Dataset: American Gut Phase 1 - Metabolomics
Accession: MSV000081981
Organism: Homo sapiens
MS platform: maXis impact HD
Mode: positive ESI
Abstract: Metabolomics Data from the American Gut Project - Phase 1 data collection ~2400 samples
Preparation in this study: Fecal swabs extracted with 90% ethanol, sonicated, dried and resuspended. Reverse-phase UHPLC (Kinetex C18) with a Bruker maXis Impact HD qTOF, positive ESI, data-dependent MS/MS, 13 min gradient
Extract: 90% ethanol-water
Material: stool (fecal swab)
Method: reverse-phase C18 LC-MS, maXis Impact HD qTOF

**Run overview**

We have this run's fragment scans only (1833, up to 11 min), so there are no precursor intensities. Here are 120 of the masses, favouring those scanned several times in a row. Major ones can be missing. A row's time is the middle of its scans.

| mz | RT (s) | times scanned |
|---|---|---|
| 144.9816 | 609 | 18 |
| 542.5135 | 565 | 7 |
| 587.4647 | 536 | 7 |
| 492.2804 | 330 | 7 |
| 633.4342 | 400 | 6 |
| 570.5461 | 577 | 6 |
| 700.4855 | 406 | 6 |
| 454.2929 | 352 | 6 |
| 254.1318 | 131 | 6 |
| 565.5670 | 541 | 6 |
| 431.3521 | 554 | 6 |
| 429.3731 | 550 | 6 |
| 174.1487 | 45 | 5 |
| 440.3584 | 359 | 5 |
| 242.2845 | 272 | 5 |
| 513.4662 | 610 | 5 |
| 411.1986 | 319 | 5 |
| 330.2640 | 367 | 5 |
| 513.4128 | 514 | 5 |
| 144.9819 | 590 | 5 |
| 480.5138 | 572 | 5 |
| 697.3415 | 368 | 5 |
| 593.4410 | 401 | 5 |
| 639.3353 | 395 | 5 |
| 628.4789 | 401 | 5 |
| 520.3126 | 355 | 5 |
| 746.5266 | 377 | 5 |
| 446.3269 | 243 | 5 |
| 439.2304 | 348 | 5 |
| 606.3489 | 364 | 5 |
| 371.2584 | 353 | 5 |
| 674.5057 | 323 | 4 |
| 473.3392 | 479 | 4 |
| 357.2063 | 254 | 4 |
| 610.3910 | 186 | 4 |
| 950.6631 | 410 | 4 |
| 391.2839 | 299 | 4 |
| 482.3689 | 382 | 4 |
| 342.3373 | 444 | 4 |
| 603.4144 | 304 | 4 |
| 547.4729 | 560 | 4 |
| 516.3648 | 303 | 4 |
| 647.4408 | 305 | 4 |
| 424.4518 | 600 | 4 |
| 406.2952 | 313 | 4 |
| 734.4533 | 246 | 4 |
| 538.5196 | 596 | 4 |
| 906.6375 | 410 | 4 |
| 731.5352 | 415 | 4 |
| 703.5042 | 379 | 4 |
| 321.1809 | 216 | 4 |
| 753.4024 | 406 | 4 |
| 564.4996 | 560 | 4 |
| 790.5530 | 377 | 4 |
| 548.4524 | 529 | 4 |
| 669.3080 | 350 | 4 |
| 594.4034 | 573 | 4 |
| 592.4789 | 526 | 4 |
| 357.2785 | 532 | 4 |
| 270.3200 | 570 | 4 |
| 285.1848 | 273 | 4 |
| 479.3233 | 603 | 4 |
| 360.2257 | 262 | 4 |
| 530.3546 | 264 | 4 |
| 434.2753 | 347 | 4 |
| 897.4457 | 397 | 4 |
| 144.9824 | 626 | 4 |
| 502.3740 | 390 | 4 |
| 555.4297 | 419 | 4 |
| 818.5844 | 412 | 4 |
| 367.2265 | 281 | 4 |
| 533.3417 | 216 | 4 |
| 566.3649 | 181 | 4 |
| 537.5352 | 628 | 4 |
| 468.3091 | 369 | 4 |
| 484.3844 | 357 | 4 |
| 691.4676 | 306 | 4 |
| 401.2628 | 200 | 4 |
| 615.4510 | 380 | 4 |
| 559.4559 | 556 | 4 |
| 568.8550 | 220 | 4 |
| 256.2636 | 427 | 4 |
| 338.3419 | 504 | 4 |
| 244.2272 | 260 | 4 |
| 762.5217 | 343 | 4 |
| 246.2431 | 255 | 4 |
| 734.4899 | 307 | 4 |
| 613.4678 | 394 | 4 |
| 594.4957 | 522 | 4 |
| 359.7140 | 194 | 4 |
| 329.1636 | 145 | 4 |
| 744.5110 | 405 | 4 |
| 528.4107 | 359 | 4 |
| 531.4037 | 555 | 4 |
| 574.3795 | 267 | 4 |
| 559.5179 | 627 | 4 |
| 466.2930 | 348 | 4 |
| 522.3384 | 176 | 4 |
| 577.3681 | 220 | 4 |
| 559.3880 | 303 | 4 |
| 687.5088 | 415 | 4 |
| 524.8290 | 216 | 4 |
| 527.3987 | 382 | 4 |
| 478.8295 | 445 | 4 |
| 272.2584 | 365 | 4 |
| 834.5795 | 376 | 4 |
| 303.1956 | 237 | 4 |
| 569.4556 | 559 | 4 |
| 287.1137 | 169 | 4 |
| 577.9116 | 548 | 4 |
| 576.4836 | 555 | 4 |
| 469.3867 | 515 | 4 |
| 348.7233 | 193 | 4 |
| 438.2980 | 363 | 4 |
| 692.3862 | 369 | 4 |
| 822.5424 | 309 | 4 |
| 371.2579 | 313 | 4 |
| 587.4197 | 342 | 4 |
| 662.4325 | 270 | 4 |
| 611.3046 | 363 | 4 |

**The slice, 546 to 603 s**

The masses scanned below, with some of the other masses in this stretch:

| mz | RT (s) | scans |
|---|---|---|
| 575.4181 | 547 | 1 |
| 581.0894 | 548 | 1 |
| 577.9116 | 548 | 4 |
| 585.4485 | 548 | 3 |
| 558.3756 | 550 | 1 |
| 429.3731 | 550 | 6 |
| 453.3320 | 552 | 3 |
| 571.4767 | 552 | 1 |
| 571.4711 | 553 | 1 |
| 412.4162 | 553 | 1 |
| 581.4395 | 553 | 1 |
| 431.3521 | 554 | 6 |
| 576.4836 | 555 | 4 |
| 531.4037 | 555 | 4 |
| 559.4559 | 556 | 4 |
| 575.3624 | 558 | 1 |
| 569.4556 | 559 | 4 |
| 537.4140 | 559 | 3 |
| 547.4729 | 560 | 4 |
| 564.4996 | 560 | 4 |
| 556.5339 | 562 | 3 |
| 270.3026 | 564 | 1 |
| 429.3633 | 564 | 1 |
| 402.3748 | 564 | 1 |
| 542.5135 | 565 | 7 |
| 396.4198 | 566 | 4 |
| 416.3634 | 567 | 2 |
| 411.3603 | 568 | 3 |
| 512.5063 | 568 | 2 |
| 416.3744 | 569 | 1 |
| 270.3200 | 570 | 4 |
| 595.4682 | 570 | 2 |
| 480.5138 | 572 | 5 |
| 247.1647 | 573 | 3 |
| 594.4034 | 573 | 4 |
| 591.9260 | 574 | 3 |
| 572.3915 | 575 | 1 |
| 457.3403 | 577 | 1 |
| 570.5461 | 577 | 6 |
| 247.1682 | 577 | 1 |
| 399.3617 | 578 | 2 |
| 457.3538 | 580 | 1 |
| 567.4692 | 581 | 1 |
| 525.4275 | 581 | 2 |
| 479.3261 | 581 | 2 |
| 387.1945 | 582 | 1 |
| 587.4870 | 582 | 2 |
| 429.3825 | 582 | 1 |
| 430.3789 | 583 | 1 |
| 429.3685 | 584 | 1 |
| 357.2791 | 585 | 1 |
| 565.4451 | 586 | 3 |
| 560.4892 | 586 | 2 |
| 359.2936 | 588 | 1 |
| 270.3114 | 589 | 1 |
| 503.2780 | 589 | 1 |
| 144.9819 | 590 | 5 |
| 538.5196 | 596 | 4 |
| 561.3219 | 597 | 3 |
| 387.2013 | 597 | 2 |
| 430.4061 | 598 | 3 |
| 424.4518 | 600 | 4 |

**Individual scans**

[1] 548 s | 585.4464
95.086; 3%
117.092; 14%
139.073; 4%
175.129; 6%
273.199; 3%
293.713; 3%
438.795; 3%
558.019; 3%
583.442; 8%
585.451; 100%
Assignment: Fragments with one fitting formula: 117.092 C6H13O2+, 95.086 C7H11+. Formula: undetermined. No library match.

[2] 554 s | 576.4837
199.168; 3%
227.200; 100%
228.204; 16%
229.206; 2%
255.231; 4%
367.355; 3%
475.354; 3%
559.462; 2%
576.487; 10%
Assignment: [M+NH4]+ of C32H62O7; a weak lead is CCCCCCCCCCCC(=O)OCCOCCOCCOCCOC(=O)CCCCCCCCCCC or something close to it. Likely class: Glycerolipids.
Fragment ions:
- m/z 227.200 C14H27O2+
- m/z 255.231 C16H31O2+
- m/z 576.487 precursor

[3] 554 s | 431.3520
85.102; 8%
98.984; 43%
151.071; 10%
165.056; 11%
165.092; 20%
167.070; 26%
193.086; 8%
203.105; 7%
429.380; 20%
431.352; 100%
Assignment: Tentative composition C28H47O3+. This scan alone may not settle the call.

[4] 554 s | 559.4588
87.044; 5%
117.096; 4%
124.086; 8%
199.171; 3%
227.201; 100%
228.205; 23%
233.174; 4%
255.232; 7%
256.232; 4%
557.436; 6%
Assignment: Comes out with scan 2, and together they fit one molecule, C32H62O7, as [M+NH4]+ there and [M+H]+ here. So this ion is probably C32H63O7+.
Ranked candidates:
- 0.38 CCCCCCCCCCCC(=O)OCCOCCOCCOCCOC(=O)CCCCCCCCCCC as [M+H]+
- 0.10 CCCCCCCCCCCC(=O)OCCOCCOCCOCCOCCOCCOCCCCCCCC as [M+H-H2O]+
- 0.52 other
Fragment ions:
- m/z 87.044 C4H7O2+
- m/z 227.201 C14H27O2+
- m/z 233.174 C12H25O4+
- m/z 255.232 C16H31O2+

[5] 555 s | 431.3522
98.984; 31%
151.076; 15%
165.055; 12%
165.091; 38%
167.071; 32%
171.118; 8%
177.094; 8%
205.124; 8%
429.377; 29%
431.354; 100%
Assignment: Tentative composition C28H47O3+. This scan alone may not settle the call.

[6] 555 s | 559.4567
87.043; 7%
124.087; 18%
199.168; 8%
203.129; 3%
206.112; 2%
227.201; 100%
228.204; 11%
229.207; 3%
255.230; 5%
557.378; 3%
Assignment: Appears at about the same time as scan 2, and the two masses fit one molecule, C32H62O7, as [M+NH4]+ there and [M+H]+ here. The ion is then C32H63O7+.
Fragment ions:
- m/z 87.043 C4H7O2+
- m/z 199.168 C12H23O2+
- m/z 227.201 C14H27O2+
- m/z 255.230 C16H31O2+

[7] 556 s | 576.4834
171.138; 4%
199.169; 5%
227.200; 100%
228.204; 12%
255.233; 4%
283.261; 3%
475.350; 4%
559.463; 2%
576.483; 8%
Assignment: [M+NH4]+ of C32H62O7; a weak lead is CCCCCCCCCCCC(=O)OCCOCCOCCOCCOC(=O)CCCCCCCCCCC or something close to it.
Fragment ions:
- m/z 199.169 C12H23O2+
- m/z 227.200 C14H27O2+
- m/z 576.483 precursor

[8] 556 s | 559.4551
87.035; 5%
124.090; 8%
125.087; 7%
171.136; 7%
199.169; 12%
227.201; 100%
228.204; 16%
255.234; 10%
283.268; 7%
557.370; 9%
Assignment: Elutes with scan 2, and the two masses fit one molecule, C32H62O7, as [M+NH4]+ there and [M+H]+ here. That would make the ion C32H63O7+.
Ranked candidates:
- 0.38 CCCCCCCCCCCC(=O)OCCOCCOCCOCCOC(=O)CCCCCCCCCCC as [M+H]+
- 0.10 CCCCCCCCCCCC(=O)OCCOCCOCCOCCOCCOCCOCCCCCCCC as [M+H-H2O]+
- 0.52 other
Fragment ions:
- m/z 199.169 C12H23O2+
- m/z 227.201 C14H27O2+

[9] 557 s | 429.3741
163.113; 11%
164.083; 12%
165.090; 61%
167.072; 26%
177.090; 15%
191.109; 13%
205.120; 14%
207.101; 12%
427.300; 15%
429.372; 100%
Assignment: Tentative composition C29H49O2+.

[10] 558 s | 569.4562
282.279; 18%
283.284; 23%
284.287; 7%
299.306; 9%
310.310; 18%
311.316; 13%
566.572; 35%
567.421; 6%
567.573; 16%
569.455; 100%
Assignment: Tentative composition C35H62NaO4+. This ion alone may not settle the call. Much of the strong signal is not assigned to this ion.

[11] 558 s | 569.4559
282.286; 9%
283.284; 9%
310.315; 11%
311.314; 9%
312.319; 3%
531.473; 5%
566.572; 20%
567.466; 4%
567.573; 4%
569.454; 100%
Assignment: Tentative composition C35H62NaO4+. This ion alone may not settle the call.

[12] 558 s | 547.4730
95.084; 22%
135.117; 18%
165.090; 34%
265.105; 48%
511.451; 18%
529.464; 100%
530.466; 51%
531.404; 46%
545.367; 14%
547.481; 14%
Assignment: Tentative composition C35H63O4+.
Fragment ions:
- m/z 135.117 C10H15+
- m/z 165.090 C10H13O2+
- m/z 511.451 C35H59O2+
- m/z 529.464 C35H61O3+
- m/z 530.466 C35H62O3+•

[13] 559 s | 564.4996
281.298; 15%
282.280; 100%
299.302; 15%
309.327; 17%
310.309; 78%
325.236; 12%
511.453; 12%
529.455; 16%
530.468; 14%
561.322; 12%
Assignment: Formula candidates: C35H66NO4+ 0.67. If C35H66NO4+: fragments: 511.453 C35H59O2+, 325.236 C19H33O4+, 310.309 C20H40NO+, 282.280 C18H36NO+. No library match.

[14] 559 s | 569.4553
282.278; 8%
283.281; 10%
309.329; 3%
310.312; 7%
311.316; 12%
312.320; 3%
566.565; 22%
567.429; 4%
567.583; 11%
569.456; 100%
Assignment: Tentative composition C35H62NaO4+. This ion alone may not settle the call.

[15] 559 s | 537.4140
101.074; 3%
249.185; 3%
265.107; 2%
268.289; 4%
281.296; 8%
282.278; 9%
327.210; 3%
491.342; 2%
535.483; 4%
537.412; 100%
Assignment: Tentative composition C30H58NaO6+. This ion alone may not settle the call.

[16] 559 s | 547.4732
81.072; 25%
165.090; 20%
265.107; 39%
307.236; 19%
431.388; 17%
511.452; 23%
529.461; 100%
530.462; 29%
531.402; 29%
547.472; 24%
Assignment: Tentative composition C35H63O4+.

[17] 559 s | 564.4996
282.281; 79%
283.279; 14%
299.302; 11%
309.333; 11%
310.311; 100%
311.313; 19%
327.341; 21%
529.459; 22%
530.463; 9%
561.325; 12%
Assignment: Neutral losses: H2O + NH3 to 529.459. Formula: undetermined. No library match.

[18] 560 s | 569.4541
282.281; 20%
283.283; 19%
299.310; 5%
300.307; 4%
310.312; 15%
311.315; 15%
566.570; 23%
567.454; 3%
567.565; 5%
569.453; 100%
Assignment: Tentative composition C35H62NaO4+. This ion alone may not settle the call.

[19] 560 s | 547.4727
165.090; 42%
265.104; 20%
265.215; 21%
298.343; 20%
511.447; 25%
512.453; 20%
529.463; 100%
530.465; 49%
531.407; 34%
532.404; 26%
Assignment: Tentative composition C35H63O4+.
Fragment ions:
- m/z 165.090 C10H13O2+
- m/z 265.215 C17H29O2+
- m/z 511.447 C35H59O2+
- m/z 529.463 C35H61O3+

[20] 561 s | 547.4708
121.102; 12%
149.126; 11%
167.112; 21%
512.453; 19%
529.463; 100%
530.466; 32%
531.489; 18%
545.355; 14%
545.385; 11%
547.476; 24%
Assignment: Tentative composition C35H63O4+.

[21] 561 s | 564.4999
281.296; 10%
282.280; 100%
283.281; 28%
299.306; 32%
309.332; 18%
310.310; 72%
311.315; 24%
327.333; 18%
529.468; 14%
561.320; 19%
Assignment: Formula: undetermined. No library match.

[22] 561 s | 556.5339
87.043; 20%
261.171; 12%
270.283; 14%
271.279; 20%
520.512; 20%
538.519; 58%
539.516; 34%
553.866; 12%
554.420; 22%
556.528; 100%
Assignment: Neutral losses: 2 H2O to 520.512. Fragments with one fitting formula: 87.043 C4H7O2+. Formula: undetermined. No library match.

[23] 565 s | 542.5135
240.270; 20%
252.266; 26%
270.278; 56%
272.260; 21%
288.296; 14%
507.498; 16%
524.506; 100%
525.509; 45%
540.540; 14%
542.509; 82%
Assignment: The ion is C33H68NO4+. This scan alone may not settle the call.

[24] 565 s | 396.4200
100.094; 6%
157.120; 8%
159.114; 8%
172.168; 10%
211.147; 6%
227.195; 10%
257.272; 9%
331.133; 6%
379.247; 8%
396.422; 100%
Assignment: Tentative composition C26H54NO+. This scan alone may not settle the call.

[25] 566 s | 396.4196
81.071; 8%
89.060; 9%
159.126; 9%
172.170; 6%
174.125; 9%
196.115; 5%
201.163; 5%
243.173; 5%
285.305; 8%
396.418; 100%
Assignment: Tentative composition C26H54NO+. This scan alone may not settle the call.

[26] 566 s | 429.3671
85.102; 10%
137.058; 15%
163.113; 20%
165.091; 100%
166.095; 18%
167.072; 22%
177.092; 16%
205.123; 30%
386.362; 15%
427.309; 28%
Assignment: Neutral losses: HNCO to 386.362. Fragments with one fitting formula: 165.091 C10H13O2+. Formula candidates: C24H49N2O4+ 0.15. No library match.

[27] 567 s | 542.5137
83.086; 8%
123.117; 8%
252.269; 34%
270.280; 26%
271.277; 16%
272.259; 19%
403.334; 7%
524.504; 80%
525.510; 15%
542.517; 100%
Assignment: Probably Cer 33:0;O3, C33H67NO4, as [M+H]+.
Fragment ions:
- m/z 83.086 C6H11+
- m/z 123.117 C9H15+
- m/z 252.269 C17H34N+
- m/z 270.280 C17H36NO+
- m/z 272.259 C16H34NO2+
- m/z 524.504 C33H66NO3+
- m/z 542.517 precursor

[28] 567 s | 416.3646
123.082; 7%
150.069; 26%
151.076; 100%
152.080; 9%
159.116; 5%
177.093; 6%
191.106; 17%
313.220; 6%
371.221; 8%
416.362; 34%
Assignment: Fragments with one fitting formula: 159.116 C12H15+, 151.076 C9H11O2+. Formula: undetermined. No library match.

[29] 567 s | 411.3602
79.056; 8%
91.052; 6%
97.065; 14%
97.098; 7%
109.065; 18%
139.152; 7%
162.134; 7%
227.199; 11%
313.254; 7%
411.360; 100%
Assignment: Tentative composition C29H47O+. This scan alone may not settle the call.

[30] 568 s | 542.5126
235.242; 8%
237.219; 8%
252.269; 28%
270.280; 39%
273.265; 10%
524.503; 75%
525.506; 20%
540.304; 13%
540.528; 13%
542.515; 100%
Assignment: C33H68NO4+; most likely C33H67NO4 as [M+H]+. No structure assigned. Likely class: Sphingolipids.
Fragment ions:
- m/z 235.242 C17H31+
- m/z 252.269 C17H34N+
- m/z 270.280 C17H36NO+
- m/z 524.503 C33H66NO3+
- m/z 542.515 precursor

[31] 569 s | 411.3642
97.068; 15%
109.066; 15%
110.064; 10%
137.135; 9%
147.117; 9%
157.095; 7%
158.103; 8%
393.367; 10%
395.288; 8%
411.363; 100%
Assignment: Tentative composition C29H47O+. This scan alone may not settle the call.

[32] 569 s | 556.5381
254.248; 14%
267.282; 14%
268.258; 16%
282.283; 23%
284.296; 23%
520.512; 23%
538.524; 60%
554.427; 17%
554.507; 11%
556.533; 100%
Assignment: Formula: undetermined. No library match.

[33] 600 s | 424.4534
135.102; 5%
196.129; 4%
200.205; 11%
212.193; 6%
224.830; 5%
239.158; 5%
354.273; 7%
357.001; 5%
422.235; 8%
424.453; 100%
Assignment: Tentative composition C28H58NO+. This scan alone may not settle the call.

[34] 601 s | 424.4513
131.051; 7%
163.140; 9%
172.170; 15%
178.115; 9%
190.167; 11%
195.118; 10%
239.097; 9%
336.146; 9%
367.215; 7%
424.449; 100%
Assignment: Tentative composition C28H58NO+. This scan alone may not settle the call.

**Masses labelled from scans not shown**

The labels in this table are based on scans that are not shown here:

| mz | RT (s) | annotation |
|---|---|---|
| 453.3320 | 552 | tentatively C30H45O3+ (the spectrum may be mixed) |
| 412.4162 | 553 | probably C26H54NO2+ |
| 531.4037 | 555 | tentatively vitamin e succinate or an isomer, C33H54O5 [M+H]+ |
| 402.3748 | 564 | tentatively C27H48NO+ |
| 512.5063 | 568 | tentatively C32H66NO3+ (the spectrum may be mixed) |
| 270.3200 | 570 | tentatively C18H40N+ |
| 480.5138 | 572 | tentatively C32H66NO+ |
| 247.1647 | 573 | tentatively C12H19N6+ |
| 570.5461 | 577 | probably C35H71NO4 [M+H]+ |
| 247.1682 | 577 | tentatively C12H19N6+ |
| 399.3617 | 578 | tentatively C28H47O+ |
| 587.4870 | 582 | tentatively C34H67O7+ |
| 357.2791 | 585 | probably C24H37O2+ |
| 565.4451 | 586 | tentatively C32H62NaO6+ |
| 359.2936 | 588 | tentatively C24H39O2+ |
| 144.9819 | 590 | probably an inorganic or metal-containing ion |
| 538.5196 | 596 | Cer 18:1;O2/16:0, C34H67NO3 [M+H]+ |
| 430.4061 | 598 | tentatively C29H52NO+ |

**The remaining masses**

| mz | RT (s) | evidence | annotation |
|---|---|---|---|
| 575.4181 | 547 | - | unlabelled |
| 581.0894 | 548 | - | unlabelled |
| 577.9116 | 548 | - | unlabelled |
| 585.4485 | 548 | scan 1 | unlabelled |
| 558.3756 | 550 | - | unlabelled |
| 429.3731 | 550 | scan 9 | tentatively C29H49O2+ |
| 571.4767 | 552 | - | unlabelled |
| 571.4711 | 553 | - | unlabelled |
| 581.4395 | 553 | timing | probably [M+Na]+ of the molecule that gives 576.4836 (C32H62O7), usually a lab contaminant |
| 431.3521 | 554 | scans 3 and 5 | tentatively C28H47O3+ |
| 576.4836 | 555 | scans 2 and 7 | tentatively CCCCCCCCCCCC(=O)OCCOCCOCCOCCOC(=O)CCCCCCCCCCC or an isomer, C32H62O7 [M+NH4]+, usually a lab contaminant |
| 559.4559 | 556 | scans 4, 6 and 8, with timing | probably [M+H]+ of the molecule that gives 576.4836 (C32H62O7), usually a lab contaminant |
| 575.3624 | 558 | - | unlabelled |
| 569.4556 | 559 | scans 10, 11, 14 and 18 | tentatively C35H62NaO4+ (the spectrum may be mixed) |
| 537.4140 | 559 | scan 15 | tentatively C30H58NaO6+ |
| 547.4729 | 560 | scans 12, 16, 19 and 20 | tentatively C35H63O4+ |
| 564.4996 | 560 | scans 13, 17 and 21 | unlabelled |
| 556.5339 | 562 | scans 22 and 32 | unlabelled |
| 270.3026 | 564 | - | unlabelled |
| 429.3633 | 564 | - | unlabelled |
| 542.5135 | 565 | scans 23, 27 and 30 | likely Cer 33:0;O3, C33H67NO4 [M+H]+ |
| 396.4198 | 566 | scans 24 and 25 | tentatively C26H54NO+ |
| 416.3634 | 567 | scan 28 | unlabelled |
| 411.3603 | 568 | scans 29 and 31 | tentatively C29H47O+ |
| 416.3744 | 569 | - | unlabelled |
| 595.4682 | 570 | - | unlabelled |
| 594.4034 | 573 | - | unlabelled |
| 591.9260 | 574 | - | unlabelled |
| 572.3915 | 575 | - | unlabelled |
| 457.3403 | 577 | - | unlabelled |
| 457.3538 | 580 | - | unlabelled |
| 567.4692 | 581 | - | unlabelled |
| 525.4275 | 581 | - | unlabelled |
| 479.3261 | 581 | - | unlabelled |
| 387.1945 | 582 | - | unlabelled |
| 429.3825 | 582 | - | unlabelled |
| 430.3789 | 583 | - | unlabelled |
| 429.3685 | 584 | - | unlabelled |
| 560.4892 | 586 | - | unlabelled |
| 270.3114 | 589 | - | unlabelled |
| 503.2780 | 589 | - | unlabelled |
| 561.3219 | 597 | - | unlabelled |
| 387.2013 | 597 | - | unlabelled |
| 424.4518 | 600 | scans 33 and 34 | tentatively C28H58NO+ |

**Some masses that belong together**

- At 555 s, 3 masses probably come from one molecule, tentatively CCCCCCCCCCCC(=O)OCCOCCOCCOCCOC(=O)CCCCCCCCCCC or an isomer (C32H62O7), usually a lab contaminant: 576.4836 [M+NH4]+, 559.4559 [M+H]+ and 581.4395 [M+Na]+.